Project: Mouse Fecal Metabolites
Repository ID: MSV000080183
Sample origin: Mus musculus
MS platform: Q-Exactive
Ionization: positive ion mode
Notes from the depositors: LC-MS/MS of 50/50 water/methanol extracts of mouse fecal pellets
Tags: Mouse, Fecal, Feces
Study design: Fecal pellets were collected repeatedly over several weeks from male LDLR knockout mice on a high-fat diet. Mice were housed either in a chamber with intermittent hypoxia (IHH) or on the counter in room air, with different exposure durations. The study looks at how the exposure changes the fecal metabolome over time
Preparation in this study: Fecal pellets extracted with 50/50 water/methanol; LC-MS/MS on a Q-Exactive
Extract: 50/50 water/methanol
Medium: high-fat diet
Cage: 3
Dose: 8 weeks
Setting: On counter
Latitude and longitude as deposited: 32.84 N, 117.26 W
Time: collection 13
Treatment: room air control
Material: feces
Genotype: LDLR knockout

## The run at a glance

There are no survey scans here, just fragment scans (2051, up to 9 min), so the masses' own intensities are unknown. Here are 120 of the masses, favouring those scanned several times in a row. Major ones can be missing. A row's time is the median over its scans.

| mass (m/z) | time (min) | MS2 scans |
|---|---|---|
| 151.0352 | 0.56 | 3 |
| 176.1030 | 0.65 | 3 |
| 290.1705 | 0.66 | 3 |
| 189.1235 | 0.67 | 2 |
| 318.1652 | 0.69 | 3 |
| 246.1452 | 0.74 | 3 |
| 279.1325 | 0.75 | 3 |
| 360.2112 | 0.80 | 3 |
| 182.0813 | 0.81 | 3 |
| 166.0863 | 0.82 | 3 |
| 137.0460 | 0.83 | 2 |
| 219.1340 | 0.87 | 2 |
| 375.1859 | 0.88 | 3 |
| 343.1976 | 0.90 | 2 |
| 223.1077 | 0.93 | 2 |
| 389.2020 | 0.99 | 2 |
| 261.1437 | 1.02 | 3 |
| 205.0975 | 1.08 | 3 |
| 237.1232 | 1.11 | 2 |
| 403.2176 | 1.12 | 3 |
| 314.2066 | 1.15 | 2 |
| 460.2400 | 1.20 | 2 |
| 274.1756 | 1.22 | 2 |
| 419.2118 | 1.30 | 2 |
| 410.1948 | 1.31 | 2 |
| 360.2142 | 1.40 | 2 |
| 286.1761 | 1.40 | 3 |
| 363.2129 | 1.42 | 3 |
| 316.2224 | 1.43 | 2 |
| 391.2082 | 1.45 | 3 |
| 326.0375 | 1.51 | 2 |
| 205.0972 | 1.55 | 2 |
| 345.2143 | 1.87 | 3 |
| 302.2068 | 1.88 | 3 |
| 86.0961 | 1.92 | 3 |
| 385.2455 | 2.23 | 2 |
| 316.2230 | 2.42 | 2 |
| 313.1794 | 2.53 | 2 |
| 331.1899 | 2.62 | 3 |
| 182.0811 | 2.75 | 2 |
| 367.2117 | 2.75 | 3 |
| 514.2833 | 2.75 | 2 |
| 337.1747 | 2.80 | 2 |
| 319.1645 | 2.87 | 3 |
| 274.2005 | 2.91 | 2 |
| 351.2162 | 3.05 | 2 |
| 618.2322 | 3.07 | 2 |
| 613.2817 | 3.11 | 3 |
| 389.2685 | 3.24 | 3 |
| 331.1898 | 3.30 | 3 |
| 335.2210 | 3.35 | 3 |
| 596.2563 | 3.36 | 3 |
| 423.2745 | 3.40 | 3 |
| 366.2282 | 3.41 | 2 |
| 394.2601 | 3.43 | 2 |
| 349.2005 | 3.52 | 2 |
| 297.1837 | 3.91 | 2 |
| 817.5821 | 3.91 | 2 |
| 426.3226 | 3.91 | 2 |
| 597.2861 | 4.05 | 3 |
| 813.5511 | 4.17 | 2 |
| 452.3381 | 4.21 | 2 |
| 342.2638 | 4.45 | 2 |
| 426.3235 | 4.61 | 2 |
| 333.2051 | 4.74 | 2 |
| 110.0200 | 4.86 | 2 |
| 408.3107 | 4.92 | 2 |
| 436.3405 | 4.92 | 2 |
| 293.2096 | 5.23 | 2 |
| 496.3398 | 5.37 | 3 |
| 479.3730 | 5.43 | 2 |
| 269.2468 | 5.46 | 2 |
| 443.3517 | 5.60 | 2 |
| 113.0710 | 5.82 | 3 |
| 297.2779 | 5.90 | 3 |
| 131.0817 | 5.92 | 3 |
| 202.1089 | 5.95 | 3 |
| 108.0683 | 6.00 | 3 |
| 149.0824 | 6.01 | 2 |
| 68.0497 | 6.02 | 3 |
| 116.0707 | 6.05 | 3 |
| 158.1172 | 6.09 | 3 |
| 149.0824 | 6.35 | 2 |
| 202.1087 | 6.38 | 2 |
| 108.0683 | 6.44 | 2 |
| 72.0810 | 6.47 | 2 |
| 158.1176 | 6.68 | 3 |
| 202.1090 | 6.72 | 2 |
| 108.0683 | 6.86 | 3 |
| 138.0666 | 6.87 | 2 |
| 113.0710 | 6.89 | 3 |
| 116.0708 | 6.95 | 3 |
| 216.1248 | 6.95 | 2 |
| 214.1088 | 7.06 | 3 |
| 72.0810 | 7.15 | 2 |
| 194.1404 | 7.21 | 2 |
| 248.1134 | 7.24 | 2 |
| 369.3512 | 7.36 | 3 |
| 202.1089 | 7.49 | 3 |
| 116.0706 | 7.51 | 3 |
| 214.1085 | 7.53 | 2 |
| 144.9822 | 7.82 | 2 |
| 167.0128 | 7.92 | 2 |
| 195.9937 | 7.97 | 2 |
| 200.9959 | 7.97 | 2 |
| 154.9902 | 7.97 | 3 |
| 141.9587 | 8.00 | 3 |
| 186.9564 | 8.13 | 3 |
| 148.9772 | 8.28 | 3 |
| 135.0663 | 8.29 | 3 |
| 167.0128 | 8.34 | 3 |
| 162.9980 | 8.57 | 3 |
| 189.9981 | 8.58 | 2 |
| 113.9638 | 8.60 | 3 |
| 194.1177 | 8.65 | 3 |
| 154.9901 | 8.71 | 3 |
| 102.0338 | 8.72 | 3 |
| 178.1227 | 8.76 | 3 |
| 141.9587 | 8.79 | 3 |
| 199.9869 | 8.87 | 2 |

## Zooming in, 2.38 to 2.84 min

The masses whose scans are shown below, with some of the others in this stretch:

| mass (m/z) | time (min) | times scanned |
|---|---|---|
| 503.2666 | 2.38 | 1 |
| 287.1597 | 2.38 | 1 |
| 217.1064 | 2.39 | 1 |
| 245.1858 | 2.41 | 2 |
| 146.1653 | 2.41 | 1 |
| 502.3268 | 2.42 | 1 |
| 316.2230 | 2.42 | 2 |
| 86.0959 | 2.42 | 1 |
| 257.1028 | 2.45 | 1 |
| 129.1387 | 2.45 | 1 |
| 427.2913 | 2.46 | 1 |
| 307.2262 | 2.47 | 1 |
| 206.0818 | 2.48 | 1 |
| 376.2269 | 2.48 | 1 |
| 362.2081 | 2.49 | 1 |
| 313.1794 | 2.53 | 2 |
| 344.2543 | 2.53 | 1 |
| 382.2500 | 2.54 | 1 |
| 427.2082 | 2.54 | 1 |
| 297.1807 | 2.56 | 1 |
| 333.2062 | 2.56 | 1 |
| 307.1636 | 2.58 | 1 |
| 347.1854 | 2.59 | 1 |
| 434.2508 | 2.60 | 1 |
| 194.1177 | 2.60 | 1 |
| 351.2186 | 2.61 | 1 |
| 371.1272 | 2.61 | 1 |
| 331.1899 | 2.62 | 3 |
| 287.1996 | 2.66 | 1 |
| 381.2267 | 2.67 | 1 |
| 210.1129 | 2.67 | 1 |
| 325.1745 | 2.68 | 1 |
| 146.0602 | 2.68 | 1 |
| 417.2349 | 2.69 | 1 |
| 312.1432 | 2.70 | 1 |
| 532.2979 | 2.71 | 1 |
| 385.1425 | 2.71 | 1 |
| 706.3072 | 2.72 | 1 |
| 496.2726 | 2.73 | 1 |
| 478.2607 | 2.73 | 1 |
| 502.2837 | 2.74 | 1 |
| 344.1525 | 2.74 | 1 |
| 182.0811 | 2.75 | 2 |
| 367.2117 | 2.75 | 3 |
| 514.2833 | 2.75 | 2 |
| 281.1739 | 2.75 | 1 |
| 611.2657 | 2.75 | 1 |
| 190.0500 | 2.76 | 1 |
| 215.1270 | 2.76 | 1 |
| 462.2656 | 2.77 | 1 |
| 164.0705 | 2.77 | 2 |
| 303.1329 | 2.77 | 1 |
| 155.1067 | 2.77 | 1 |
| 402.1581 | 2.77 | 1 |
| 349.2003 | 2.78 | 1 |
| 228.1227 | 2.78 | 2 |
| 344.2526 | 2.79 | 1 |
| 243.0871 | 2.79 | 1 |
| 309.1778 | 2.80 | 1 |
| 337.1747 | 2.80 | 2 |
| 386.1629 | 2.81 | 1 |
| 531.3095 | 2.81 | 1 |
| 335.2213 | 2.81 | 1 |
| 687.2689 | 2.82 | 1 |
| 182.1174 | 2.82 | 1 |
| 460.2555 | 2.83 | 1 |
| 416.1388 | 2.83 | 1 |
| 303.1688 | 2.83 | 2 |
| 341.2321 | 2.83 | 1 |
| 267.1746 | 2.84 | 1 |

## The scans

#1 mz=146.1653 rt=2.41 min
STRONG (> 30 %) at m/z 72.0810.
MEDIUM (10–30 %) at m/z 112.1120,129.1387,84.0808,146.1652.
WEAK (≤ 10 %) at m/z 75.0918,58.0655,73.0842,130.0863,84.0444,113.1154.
spermidine, C7H19N3, [M+H]+, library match (level 2). SMILES NCCCCNCCCN Stereochemistry is not determined.
Peaks: 58.0655 C3H8N+ loss of C4H12N2; 72.0810 C4H10N+ loss of C3H10N2; 75.0918 C3H11N2+ loss of C4H9N; 129.1387 C7H17N2+ loss of NH3; 146.1652 precursor

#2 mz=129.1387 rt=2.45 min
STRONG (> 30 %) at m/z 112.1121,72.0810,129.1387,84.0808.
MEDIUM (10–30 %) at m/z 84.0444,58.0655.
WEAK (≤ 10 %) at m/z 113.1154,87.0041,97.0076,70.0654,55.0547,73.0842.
Appears at about the same time as scan 1, and together they fit one molecule, C7H19N3, as [M+H]+ there and [M+H-NH3]+ here. That would make the ion C7H17N2+.
Peaks: 58.0655 C3H8N+ loss of C4H9N; 72.0810 C4H10N+ loss of C3H7N; 84.0808 C5H10N+ loss of C2H7N; 112.1121 C7H14N+ loss of NH3; 129.1387 precursor

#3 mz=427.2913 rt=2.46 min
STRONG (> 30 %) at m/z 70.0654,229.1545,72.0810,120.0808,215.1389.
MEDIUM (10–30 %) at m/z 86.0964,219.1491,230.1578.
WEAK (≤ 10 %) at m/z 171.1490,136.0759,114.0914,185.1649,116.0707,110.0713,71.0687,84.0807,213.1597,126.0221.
Likely formula C21H38N4O5 ([M+H]+, ion C21H39N4O5+). (p = 0.97).
Peaks: 70.0654 C4H8N+; 72.0810 C4H10N+; 84.0807 C5H10N+; 86.0964 C5H12N+; 110.0713 C5H8N3+; 114.0914 C6H12NO+; 116.0707 C5H10NO2+; 120.0808 C8H10N+; 136.0759 C8H10NO+; 171.1490 C9H19N2O+; 185.1649 C10H21N2O+; 213.1597 C11H21N2O2+; 215.1389 C10H19N2O3+; 219.1491 C13H19N2O+; 229.1545 C11H21N2O3+ loss of C10H18N2O2

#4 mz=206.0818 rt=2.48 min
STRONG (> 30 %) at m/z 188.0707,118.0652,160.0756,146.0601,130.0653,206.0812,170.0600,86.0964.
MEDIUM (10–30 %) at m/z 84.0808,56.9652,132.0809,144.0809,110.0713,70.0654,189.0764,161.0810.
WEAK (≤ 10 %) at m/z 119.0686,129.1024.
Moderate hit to Indolelactic acid, O=C(O)C(O)Cc1c[nH]c2ccccc12; C11H11NO3 as [M+H]+. The formula is firmer than the structure.
Peaks: 118.0652 C8H8N+ loss of C3H4O3; 130.0653 C9H8N+ loss of C2H4O3; 132.0809 C9H10N+ loss of C2H2O3; 144.0809 C10H10N+ loss of CH2O3; 146.0601 C9H8NO+ loss of C2H4O2; 160.0756 C10H10NO+ loss of CH2O2; 170.0600 C11H8NO+ loss of 2 H2O; 188.0707 C11H10NO2+ loss of H2O; 206.0812 precursor

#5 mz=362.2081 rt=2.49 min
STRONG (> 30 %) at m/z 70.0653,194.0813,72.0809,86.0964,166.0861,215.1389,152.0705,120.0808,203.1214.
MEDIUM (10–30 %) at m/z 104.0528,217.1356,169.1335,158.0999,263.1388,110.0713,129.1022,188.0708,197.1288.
Likely formula C19H27N3O4 ([M+H]+, ion C19H28N3O4+). (p = 0.96).
Peaks: 70.0653 C4H8N+; 72.0809 C4H10N+; 86.0964 C5H12N+; 110.0713 C5H8N3+; 120.0808 C8H10N+; 129.1022 C6H13N2O+; 152.0705 C8H10NO2+; 166.0861 C9H12NO2+ loss of C10H16N2O2; 169.1335 C9H17N2O+ loss of C10H11NO3; 188.0708 C11H10NO2+ loss of C8H18N2O2; 194.0813 C10H12NO3+ loss of C9H16N2O; 197.1288 C10H17N2O2+ loss of C9H11NO2; 215.1389 C10H19N2O3+ loss of C9H9NO; 263.1388 C14H19N2O3+ loss of C5H9NO
Structure candidates for C19H27N3O4 [M+H]+, most likely first: 0.05 Pro-Val-Phe, CC(C)C(NC(=O)C1CCCN1)C(=O)NC(Cc1ccccc1)C(=O)O; 0.05 Pro-Phe-Val, CC(C)C(NC(=O)C(Cc1ccccc1)NC(=O)C1CCCN1)C(=O)O; 0.90 not listed

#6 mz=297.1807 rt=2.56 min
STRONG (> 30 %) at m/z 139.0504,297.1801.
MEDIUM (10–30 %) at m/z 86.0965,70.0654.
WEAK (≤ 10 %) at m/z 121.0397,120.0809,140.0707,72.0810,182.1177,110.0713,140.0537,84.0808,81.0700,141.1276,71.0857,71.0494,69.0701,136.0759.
Best ion formula, uncertain: C15H25N2O4+. This ion alone may not settle the call. (p = 0.85).
Peaks: 70.0654 C4H8N+; 71.0857 C5H11+; 72.0810 C4H10N+; 81.0700 C6H9+; 84.0808 C5H10N+; 86.0965 C5H12N+; 120.0809 C8H10N+ loss of C7H15NO4; 121.0397 C6H5N2O+ loss of C9H20O3; 139.0504 C6H7N2O2+ loss of C9H18O2; 140.0707 C7H10NO2+ loss of C8H15NO2; 141.1276 C9H17O+ loss of C6H8N2O3; 182.1177 C10H16NO2+ loss of C5H9NO2; 297.1801 precursor

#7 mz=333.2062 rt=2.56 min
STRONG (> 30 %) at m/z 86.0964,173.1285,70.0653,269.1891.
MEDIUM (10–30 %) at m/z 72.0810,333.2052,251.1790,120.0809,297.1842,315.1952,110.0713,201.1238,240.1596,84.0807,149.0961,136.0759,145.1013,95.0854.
Neutral losses: H2O to 315.1952, 2 H2O to 297.1842, CH2O2 + H2O to 269.1891. Low-mass fragments fit 145.1013 C11H13+, 120.0809 C8H10N+, 95.0854 C7H11+, 86.0964 C5H12N+, 84.0807 C5H10N+, 72.0810 C4H10N+, 70.0653 C4H8N+. Often a marker: 120.0809 (phenylalanine immonium), 86.0964 (leucine or isoleucine immonium), 84.0807 (lysine or pipecolate immonium); isomers are possible. Formula: undetermined. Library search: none.

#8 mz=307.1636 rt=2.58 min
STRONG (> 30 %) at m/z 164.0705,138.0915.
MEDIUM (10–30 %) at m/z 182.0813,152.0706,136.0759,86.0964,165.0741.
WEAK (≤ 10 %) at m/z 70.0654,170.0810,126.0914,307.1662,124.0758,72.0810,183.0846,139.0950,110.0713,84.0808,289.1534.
Ion formula C16H23N2O4+; adduct and structure open. (p = 0.99).
Peaks: 70.0654 C4H8N+; 86.0964 C5H12N+; 126.0914 C7H12NO+ loss of C9H11NO3; 136.0759 C8H10NO+ loss of C8H13NO3; 138.0915 C8H12NO+ loss of C8H11NO3; 152.0706 C8H10NO2+ loss of C8H13NO2; 164.0705 C9H10NO2+ loss of C7H13NO2; 170.0810 C8H12NO3+ loss of C8H11NO; 182.0813 C9H12NO3+ loss of C7H11NO; 307.1662 precursor

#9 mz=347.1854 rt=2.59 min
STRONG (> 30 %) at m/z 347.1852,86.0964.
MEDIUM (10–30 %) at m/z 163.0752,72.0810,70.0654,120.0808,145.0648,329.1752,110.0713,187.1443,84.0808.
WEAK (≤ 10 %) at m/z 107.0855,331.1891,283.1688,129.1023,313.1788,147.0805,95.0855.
Neutral losses: H2O to 329.1752, CH2O2 + H2O to 283.1688. Low-mass fragments fit 120.0808 C8H10N+, 107.0855 C8H11+, 95.0855 C7H11+, 86.0964 C5H12N+, 84.0808 C5H10N+, 72.0810 C4H10N+, 70.0654 C4H8N+. Often a marker: 120.0808 (phenylalanine immonium), 86.0964 (leucine or isoleucine immonium), 84.0808 (lysine or pipecolate immonium); isomers are possible. Formula: undetermined. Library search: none.

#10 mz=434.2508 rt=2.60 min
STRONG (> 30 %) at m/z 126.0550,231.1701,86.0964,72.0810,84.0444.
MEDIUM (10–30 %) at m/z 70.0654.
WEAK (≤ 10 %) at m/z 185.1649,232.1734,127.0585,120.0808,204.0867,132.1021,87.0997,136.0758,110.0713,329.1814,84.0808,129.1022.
Likely formula C19H35N3O8 ([M+H]+, ion C19H36N3O8+). (p = 0.88).
Peaks: 70.0654 C4H8N+; 72.0810 C4H10N+; 84.0444 C4H6NO+; 86.0964 C5H12N+; 120.0808 C8H10N+; 126.0550 C6H8NO2+; 132.1021 C6H14NO2+; 185.1649 C10H21N2O+; 204.0867 C8H14NO5+; 231.1701 C11H23N2O3+

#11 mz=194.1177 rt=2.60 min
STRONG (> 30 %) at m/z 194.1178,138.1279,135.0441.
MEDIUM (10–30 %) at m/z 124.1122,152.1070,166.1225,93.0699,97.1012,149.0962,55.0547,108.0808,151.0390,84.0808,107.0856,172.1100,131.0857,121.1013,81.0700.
Best ion formula, uncertain: C11H16NO2+. (p = 0.74).
Peaks: 55.0547 C4H7+ loss of C7H9NO2; 81.0700 C6H9+ loss of C5H7NO2; 84.0808 C5H10N+ loss of C6H6O2; 93.0699 C7H9+ loss of C4H7NO2; 97.1012 C7H13+ loss of C4H3NO2; 107.0856 C8H11+ loss of C3H5NO2; 108.0808 C7H10N+ loss of C4H6O2; 121.1013 C9H13+ loss of C2H3NO2; 124.1122 C8H14N+ loss of C3H2O2; 131.0857 C10H11+ loss of CH5NO2; 135.0441 C8H7O2+ loss of C3H9N; 138.1279 C9H16N+ loss of C2O2; 149.0962 C10H13O+ loss of CH3NO; 152.1070 C9H14NO+ loss of C2H2O; 166.1225 C10H16NO+ loss of CO; 194.1178 precursor

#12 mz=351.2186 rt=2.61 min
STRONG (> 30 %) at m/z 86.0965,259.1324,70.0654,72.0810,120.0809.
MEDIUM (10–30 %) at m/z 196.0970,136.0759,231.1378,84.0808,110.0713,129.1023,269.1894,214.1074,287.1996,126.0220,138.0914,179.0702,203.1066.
Low-mass fragments fit 120.0809 C8H10N+, 86.0965 C5H12N+, 84.0808 C5H10N+, 72.0810 C4H10N+, 70.0654 C4H8N+. Often a marker: 120.0809 (phenylalanine immonium), 86.0965 (leucine or isoleucine immonium), 84.0808 (lysine or pipecolate immonium); isomers are possible. Formula: undetermined. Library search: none.

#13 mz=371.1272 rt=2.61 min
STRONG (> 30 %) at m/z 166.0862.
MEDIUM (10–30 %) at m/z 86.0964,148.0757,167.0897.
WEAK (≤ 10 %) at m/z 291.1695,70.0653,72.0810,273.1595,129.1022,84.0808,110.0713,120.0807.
Low-mass fragments fit 86.0964 C5H12N+, 70.0653 C4H8N+. Often a marker: 86.0964 (leucine or isoleucine immonium); isomers are possible. Tentative formulas, best first: C16H23N2O6S+, score 0.19. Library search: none.

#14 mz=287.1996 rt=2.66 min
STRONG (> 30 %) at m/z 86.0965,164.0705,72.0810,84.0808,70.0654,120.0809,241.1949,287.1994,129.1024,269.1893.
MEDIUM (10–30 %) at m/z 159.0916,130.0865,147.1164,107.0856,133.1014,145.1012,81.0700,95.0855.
Neutral losses: H2O to 269.1893, CH2O2 to 241.1949. Low-mass fragments fit 147.1164 C11H15+, 145.1012 C11H13+, 133.1014 C10H13+, 107.0856 C8H11+, 95.0855 C7H11+, 86.0965 C5H12N+, 84.0808 C5H10N+, 81.0700 C6H9+, 72.0810 C4H10N+, 70.0654 C4H8N+. Often a marker: 86.0965 (leucine or isoleucine immonium), 84.0808 (lysine or pipecolate immonium), 70.0654 (proline immonium); isomers are possible. Formula: undetermined. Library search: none.

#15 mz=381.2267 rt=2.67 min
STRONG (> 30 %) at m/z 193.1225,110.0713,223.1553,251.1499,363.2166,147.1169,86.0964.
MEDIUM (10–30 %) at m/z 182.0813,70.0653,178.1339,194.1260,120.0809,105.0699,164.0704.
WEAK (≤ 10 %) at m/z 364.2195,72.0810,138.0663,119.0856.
Neutral losses: H2O to 363.2166. Low-mass fragments fit 147.1169 C11H15+, 120.0809 C8H10N+, 119.0856 C9H11+, 105.0699 C8H9+, 86.0964 C5H12N+, 72.0810 C4H10N+, 70.0653 C4H8N+. Often a marker: 86.0964 (leucine or isoleucine immonium), 70.0653 (proline immonium); isomers are possible. Tentative formulas, best first: C22H29N4O2+, score 0.08. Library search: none.

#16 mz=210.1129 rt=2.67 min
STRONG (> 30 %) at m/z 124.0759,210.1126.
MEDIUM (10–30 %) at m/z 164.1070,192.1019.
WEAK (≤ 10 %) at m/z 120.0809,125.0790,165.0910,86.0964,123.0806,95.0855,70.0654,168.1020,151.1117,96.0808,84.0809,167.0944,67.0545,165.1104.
Ion formula C11H16NO3+; adduct and structure open. (p = 1.00).
Peaks: 70.0654 C4H8N+ loss of C7H8O3; 86.0964 C5H12N+ loss of C6H4O3; 95.0855 C7H11+ loss of C4H5NO3; 96.0808 C6H10N+ loss of C5H6O3; 120.0809 C8H10N+ loss of C3H6O3; 123.0806 C8H11O+ loss of C3H5NO2; 124.0759 C7H10NO+ loss of C4H6O2; 151.1117 C10H15O+ loss of CHNO2; 164.1070 C10H14NO+ loss of CH2O2; 165.0910 C10H13O2+ loss of CH3NO; 168.1020 C9H14NO2+ loss of C2H2O; 192.1019 C11H14NO2+ loss of H2O; 210.1126 precursor

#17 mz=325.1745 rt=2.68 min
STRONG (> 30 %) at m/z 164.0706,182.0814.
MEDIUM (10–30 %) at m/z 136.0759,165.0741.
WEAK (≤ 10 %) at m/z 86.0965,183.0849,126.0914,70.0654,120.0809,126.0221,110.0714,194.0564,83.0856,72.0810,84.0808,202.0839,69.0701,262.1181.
Best ion formula, uncertain: C16H25N2O5+. The call may need more than this one scan. (p = 0.54).
Peaks: 70.0654 C4H8N+; 86.0965 C5H12N+; 120.0809 C8H10N+; 126.0914 C7H12NO+ loss of C9H13NO4; 136.0759 C8H10NO+ loss of C8H15NO4; 164.0706 C9H10NO2+ loss of C7H15NO3; 182.0814 C9H12NO3+ loss of C7H13NO2

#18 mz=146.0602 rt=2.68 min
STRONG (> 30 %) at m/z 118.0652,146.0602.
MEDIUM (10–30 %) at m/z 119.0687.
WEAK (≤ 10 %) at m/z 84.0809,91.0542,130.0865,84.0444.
Ion formula C9H8NO+; adduct and structure open. (p = 1.00).
Peaks: 91.0542 C7H7+ loss of C2HNO; 118.0652 C8H8N+ loss of CO; 146.0602 precursor

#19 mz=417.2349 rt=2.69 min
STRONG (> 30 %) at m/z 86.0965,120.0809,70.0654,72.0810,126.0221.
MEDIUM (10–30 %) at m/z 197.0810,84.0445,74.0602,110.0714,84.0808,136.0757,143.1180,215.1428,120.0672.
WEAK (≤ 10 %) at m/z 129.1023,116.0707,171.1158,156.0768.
Best ion formula, uncertain: C18H33N4O7+. (p = 0.74).
Peaks: 70.0654 C4H8N+; 72.0810 C4H10N+; 74.0602 C3H8NO+; 84.0445 C4H6NO+; 84.0808 C5H10N+; 86.0965 C5H12N+; 110.0714 C5H8N3+; 116.0707 C5H10NO2+; 120.0672 C7H8N2+•; 120.0809 C8H10N+; 129.1023 C6H13N2O+; 136.0757 C8H10NO+; 143.1180 C7H15N2O+; 156.0768 C6H10N3O2+; 171.1158 C13H15+; 215.1428 C15H19O+

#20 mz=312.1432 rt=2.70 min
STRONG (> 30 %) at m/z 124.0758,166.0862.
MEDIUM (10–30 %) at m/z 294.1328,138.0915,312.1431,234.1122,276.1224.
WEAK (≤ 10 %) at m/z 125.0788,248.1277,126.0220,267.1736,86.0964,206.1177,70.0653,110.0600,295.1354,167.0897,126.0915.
Ion formula C15H22NO6+; adduct and structure open. (p = 0.99).
Peaks: 70.0653 C4H8N+; 86.0964 C5H12N+; 110.0600 C6H8NO+; 124.0758 C7H10NO+ loss of C8H12O5; 138.0915 C8H12NO+ loss of C7H10O5; 166.0862 C9H12NO2+ loss of C6H10O4; 206.1177 C12H16NO2+ loss of C3H6O4; 234.1122 C13H16NO3+ loss of C2H6O3; 248.1277 C14H18NO3+ loss of CH2O2 + H2O; 276.1224 C15H18NO4+ loss of 2 H2O; 294.1328 C15H20NO5+ loss of H2O; 312.1431 precursor

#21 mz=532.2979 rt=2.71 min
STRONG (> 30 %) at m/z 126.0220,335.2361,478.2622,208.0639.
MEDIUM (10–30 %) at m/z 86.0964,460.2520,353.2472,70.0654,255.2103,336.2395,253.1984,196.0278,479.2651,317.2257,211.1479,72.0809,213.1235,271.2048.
Likely formula C26H45NO8S ([M+H]+, ion C26H46NO8S+). (p = 0.93). Likely class: Steroids and steroid derivatives.
Peaks: 70.0654 C4H8N+; 72.0809 C4H10N+; 86.0964 C5H12N+; 126.0220 C2H8NO3S+; 196.0278 C5H10NO5S+; 208.0639 C7H14NO4S+; 211.1479 C16H19+; 253.1984 C16H29S+; 255.2103 C19H27+; 271.2048 C19H27O+; 317.2257 C24H29+; 335.2361 C24H31O+; 353.2472 C24H33O2+; 460.2520 C26H38NO4S+; 478.2622 C26H40NO5S+ loss of 3 H2O
Structure candidates for C26H45NO8S [M+H]+, most likely first: 0.04 CC(CCC(=O)NCCS(=O)(=O)O)C1CCC2(O)C3C(O)CC4CC(O)CC(O)C4(C)C3CCC12C; 0.03 CC(CCC(=O)NCCS(=O)(=O)O)C1CCC2C3C(O)C(O)C4CC(O)CCC4(C)C3CC(O)C12C (in silico); 0.03 CC(CCC(=O)NCCS(=O)(=O)O)C1C(O)CC2C3C(O)C(O)C4CC(O)CCC4(C)C3CCC21C (in silico); 0.90 not listed

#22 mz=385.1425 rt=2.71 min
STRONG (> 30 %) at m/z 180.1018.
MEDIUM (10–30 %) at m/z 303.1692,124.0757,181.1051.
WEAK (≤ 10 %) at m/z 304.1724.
Tentative formulas, best first: C17H25N2O6S+, score 0.23. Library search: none.

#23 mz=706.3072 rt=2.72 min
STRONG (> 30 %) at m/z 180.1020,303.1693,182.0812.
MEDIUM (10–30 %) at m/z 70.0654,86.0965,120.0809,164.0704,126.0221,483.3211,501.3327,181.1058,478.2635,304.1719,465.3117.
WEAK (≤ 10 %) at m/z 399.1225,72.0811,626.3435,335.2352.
Low-mass fragments fit 120.0809 C8H10N+, 86.0965 C5H12N+, 72.0811 C4H10N+, 70.0654 C4H8N+. Often a marker: 120.0809 (phenylalanine immonium), 86.0965 (leucine or isoleucine immonium), 70.0654 (proline immonium); isomers are possible. Formula: undetermined. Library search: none.

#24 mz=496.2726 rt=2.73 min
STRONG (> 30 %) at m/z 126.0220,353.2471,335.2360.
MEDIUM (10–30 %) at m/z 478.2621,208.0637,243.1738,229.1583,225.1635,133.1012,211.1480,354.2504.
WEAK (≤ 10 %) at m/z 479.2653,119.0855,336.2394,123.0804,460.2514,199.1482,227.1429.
Ion formula C26H42NO6S+; adduct and structure open. (p = 1.00).
Peaks: 119.0855 C9H11+; 123.0804 C8H11O+; 126.0220 C2H8NO3S+; 133.1012 C10H13+; 199.1482 C15H19+; 208.0637 C7H14NO4S+; 211.1480 C16H19+; 225.1635 C17H21+; 227.1429 C16H19O+; 229.1583 C16H21O+; 243.1738 C17H23O+; 335.2360 C24H31O+; 353.2471 C24H33O2+; 460.2514 C26H38NO4S+ loss of 2 H2O; 478.2621 C26H40NO5S+ loss of H2O

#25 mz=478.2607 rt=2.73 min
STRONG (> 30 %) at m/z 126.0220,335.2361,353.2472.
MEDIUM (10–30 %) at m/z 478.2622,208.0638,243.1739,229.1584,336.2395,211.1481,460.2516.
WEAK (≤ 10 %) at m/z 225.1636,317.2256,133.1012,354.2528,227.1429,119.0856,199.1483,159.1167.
Ion formula C26H40NO5S+; adduct and structure open. Possibly formed in the source. (p = 1.00).
Peaks: 119.0856 C9H11+; 126.0220 C2H8NO3S+; 133.1012 C10H13+; 159.1167 C12H15+; 199.1483 C15H19+; 208.0638 C7H14NO4S+; 211.1481 C16H19+; 225.1636 C17H21+; 227.1429 C16H19O+; 229.1584 C16H21O+; 243.1739 C17H23O+; 317.2256 C24H29+; 335.2361 C24H31O+; 353.2472 C24H33O2+ loss of C2H7NO3S; 460.2516 C26H38NO4S+ loss of H2O; 478.2622 precursor

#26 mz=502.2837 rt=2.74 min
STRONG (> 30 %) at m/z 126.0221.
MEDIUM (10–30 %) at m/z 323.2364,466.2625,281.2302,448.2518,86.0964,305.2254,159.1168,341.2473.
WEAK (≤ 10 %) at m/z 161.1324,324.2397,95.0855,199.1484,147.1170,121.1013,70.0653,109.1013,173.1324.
Likely formula C25H43NO7S ([M+H]+, ion C25H44NO7S+). (p = 0.98). Likely class: Steroids and steroid derivatives.
Peaks: 70.0653 C4H8N+; 86.0964 C5H12N+; 95.0855 C7H11+; 109.1013 C8H13+; 121.1013 C9H13+; 126.0221 C2H8NO3S+; 147.1170 C11H15+; 159.1168 C12H15+; 161.1324 C12H17+; 173.1324 C13H17+; 199.1484 C15H19+; 281.2302 C18H33S+; 305.2254 C23H29+; 323.2364 C23H31O+; 341.2473 C23H33O2+; 448.2518 C25H38NO4S+ loss of 3 H2O; 466.2625 C25H40NO5S+ loss of 2 H2O
Structure candidates for C25H43NO7S [M+H]+, most likely first: 0.13 CC(CC(=O)NCCS(=O)(=O)O)C1CCC2C3C(O)C(O)C4CC(O)CCC4(C)C3CCC12C (in silico); 0.06 CC(CC(=O)NCCS(=O)(=O)O)C1CCC2C3C(O)CC4CC(O)CCC4(C)C3CC(O)C12C; 0.03 CC12CCC(O)CC1CC(O)C1C2CCC2(C)C(C(CO)CC(=O)NCCS(=O)(=O)O)CCC12 (in silico); 0.78 not listed

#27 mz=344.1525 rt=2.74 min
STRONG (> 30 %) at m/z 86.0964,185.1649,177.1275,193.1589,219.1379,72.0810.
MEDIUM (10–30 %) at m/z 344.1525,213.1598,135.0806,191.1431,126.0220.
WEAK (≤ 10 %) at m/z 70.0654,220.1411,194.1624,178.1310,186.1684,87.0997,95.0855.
Likely formula C16H25NO5S ([M+H]+, ion C16H26NO5S+). (p = 0.72).
Peaks: 70.0654 C4H8N+; 72.0810 C4H10N+; 86.0964 C5H12N+; 95.0855 C7H11+; 126.0220 C2H8NO3S+; 135.0806 C9H11O+; 177.1275 C12H17O+ loss of C4H9NO4S; 191.1431 C13H19O+ loss of C3H7NO4S; 193.1589 C13H21O+ loss of C3H5NO4S; 219.1379 C14H19O2+ loss of C2H7NO3S; 344.1525 precursor

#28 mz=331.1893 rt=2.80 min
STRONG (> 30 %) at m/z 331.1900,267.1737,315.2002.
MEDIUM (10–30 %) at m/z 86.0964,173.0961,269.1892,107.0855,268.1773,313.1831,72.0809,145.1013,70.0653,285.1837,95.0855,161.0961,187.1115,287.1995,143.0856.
Neutral losses: CO2 to 287.1995, CH2O2 to 285.1837, CH2O2 + H2O to 267.1737. Low-mass fragments fit 145.1013 C11H13+, 143.0856 C11H11+, 107.0855 C8H11+, 95.0855 C7H11+, 86.0964 C5H12N+, 72.0809 C4H10N+, 70.0653 C4H8N+. Often a marker: 86.0964 (leucine or isoleucine immonium), 70.0653 (proline immonium); isomers are possible. Formula: undetermined. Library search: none.

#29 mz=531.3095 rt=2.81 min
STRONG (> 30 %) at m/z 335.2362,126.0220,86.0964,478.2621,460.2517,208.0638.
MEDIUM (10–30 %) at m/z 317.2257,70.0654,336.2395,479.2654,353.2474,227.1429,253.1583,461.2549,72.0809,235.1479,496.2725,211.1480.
[M+NH4]+ of C26H43NO7S; a weak lead is 7-oxo-taurodeoxycholate, CC(CCC(=O)NCCS(=O)(=O)O)C1CCC2C3C(=O)CC4CC(O)CCC4(C)C3CC(O)C12C or something close to it. (p = 0.51).
Peaks: 70.0654 C4H8N+; 72.0809 C4H10N+; 86.0964 C5H12N+; 126.0220 C2H8NO3S+; 208.0638 C7H14NO4S+; 211.1480 C16H19+; 227.1429 C16H19O+; 460.2517 C26H38NO4S+; 478.2621 C26H40NO5S+ loss of 2 H2O + NH3; 496.2725 C26H42NO6S+ loss of H2O + NH3
Structure candidates for C26H43NO7S [M+NH4]+, most likely first: 0.39 7-oxo-taurodeoxycholate, CC(CCC(=O)NCCS(=O)(=O)O)C1CCC2C3C(=O)CC4CC(O)CCC4(C)C3CC(O)C12C; 0.61 not listed

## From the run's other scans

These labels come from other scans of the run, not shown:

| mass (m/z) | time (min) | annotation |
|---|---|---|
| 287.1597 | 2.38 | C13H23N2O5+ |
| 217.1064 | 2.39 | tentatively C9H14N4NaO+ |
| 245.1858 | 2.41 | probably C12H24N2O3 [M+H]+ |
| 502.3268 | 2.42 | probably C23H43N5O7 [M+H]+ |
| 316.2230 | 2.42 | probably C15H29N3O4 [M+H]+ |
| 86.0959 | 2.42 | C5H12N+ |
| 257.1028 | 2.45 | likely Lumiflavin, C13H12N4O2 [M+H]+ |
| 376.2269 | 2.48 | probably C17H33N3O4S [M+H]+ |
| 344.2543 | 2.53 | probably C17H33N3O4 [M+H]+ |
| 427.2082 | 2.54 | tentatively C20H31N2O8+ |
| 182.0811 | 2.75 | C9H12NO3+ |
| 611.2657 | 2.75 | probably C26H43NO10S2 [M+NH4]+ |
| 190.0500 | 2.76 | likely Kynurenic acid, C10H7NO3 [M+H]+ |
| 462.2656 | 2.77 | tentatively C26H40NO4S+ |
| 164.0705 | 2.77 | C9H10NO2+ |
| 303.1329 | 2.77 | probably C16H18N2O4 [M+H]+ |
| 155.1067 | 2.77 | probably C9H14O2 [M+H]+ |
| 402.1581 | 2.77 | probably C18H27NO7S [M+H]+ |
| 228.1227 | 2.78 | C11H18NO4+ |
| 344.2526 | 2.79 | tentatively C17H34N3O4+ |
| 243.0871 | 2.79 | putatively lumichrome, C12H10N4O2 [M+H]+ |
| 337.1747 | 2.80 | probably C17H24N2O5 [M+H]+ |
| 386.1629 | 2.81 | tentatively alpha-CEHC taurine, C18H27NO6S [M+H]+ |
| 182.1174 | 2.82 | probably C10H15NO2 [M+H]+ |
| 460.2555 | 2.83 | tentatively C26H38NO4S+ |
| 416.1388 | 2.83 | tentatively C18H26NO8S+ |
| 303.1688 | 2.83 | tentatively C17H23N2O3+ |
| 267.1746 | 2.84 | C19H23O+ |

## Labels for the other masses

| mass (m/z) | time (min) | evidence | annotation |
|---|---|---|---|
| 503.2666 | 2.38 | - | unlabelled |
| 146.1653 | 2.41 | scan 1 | putatively spermidine, C7H19N3 [M+H]+ |
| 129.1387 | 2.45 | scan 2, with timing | probably [M+H-NH3]+ of the molecule that gives 146.1653 (putatively spermidine) |
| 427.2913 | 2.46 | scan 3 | probably C21H38N4O5 [M+H]+ |
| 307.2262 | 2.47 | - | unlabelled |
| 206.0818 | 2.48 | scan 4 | tentatively Indolelactic acid or an isomer, C11H11NO3 [M+H]+ |
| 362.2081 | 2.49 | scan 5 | probably C19H27N3O4 [M+H]+ |
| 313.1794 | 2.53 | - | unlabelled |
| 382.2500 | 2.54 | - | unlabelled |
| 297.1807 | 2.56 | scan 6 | tentatively C15H25N2O4+ |
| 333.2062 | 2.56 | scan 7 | unlabelled |
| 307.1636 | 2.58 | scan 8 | C16H23N2O4+ |
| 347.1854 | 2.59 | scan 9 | unlabelled |
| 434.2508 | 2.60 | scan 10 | probably C19H35N3O8 [M+H]+ |
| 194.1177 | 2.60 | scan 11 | tentatively C11H16NO2+ |
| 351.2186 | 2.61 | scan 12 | unlabelled |
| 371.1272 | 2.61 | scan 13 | unlabelled |
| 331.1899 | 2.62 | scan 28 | unlabelled |
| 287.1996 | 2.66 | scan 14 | unlabelled |
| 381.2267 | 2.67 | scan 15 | unlabelled |
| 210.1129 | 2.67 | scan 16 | C11H16NO3+ |
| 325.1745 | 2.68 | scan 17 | tentatively C16H25N2O5+ |
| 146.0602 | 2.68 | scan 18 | C9H8NO+ |
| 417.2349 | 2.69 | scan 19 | tentatively C18H33N4O7+ |
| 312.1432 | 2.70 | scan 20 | C15H22NO6+ |
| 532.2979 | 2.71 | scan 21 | probably C26H45NO8S [M+H]+ |
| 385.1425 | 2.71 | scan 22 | unlabelled |
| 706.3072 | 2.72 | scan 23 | unlabelled |
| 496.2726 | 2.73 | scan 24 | C26H42NO6S+ |
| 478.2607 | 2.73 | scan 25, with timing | probably [M+H-2H2O]+ of the molecule that gives 531.3095 (tentatively 7-oxo-taurodeoxycholate or an isomer) |
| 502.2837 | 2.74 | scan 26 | probably C25H43NO7S [M+H]+ |
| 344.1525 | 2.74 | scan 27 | probably C16H25NO5S [M+H]+ |
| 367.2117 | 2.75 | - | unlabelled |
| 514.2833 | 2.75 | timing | probably [M+H]+ of the molecule that gives 531.3095 (tentatively 7-oxo-taurodeoxycholate or an isomer) |
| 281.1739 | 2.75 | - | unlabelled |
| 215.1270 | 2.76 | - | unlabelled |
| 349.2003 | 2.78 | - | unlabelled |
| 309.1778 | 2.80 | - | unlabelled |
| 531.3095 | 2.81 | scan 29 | tentatively 7-oxo-taurodeoxycholate or an isomer, C26H43NO7S [M+NH4]+ |
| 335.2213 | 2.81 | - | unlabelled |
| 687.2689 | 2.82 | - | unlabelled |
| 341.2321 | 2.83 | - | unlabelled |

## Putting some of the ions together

- At 2.41 min, 2 masses probably come from one molecule, putatively spermidine (C7H19N3): 146.1653 [M+H]+ and 129.1387 [M+H-NH3]+.
- At 2.81 min, 3 masses probably come from one molecule, tentatively 7-oxo-taurodeoxycholate or an isomer (C26H43NO7S): 531.3095 [M+NH4]+, 514.2833 [M+H]+ and 478.2607 [M+H-2H2O]+.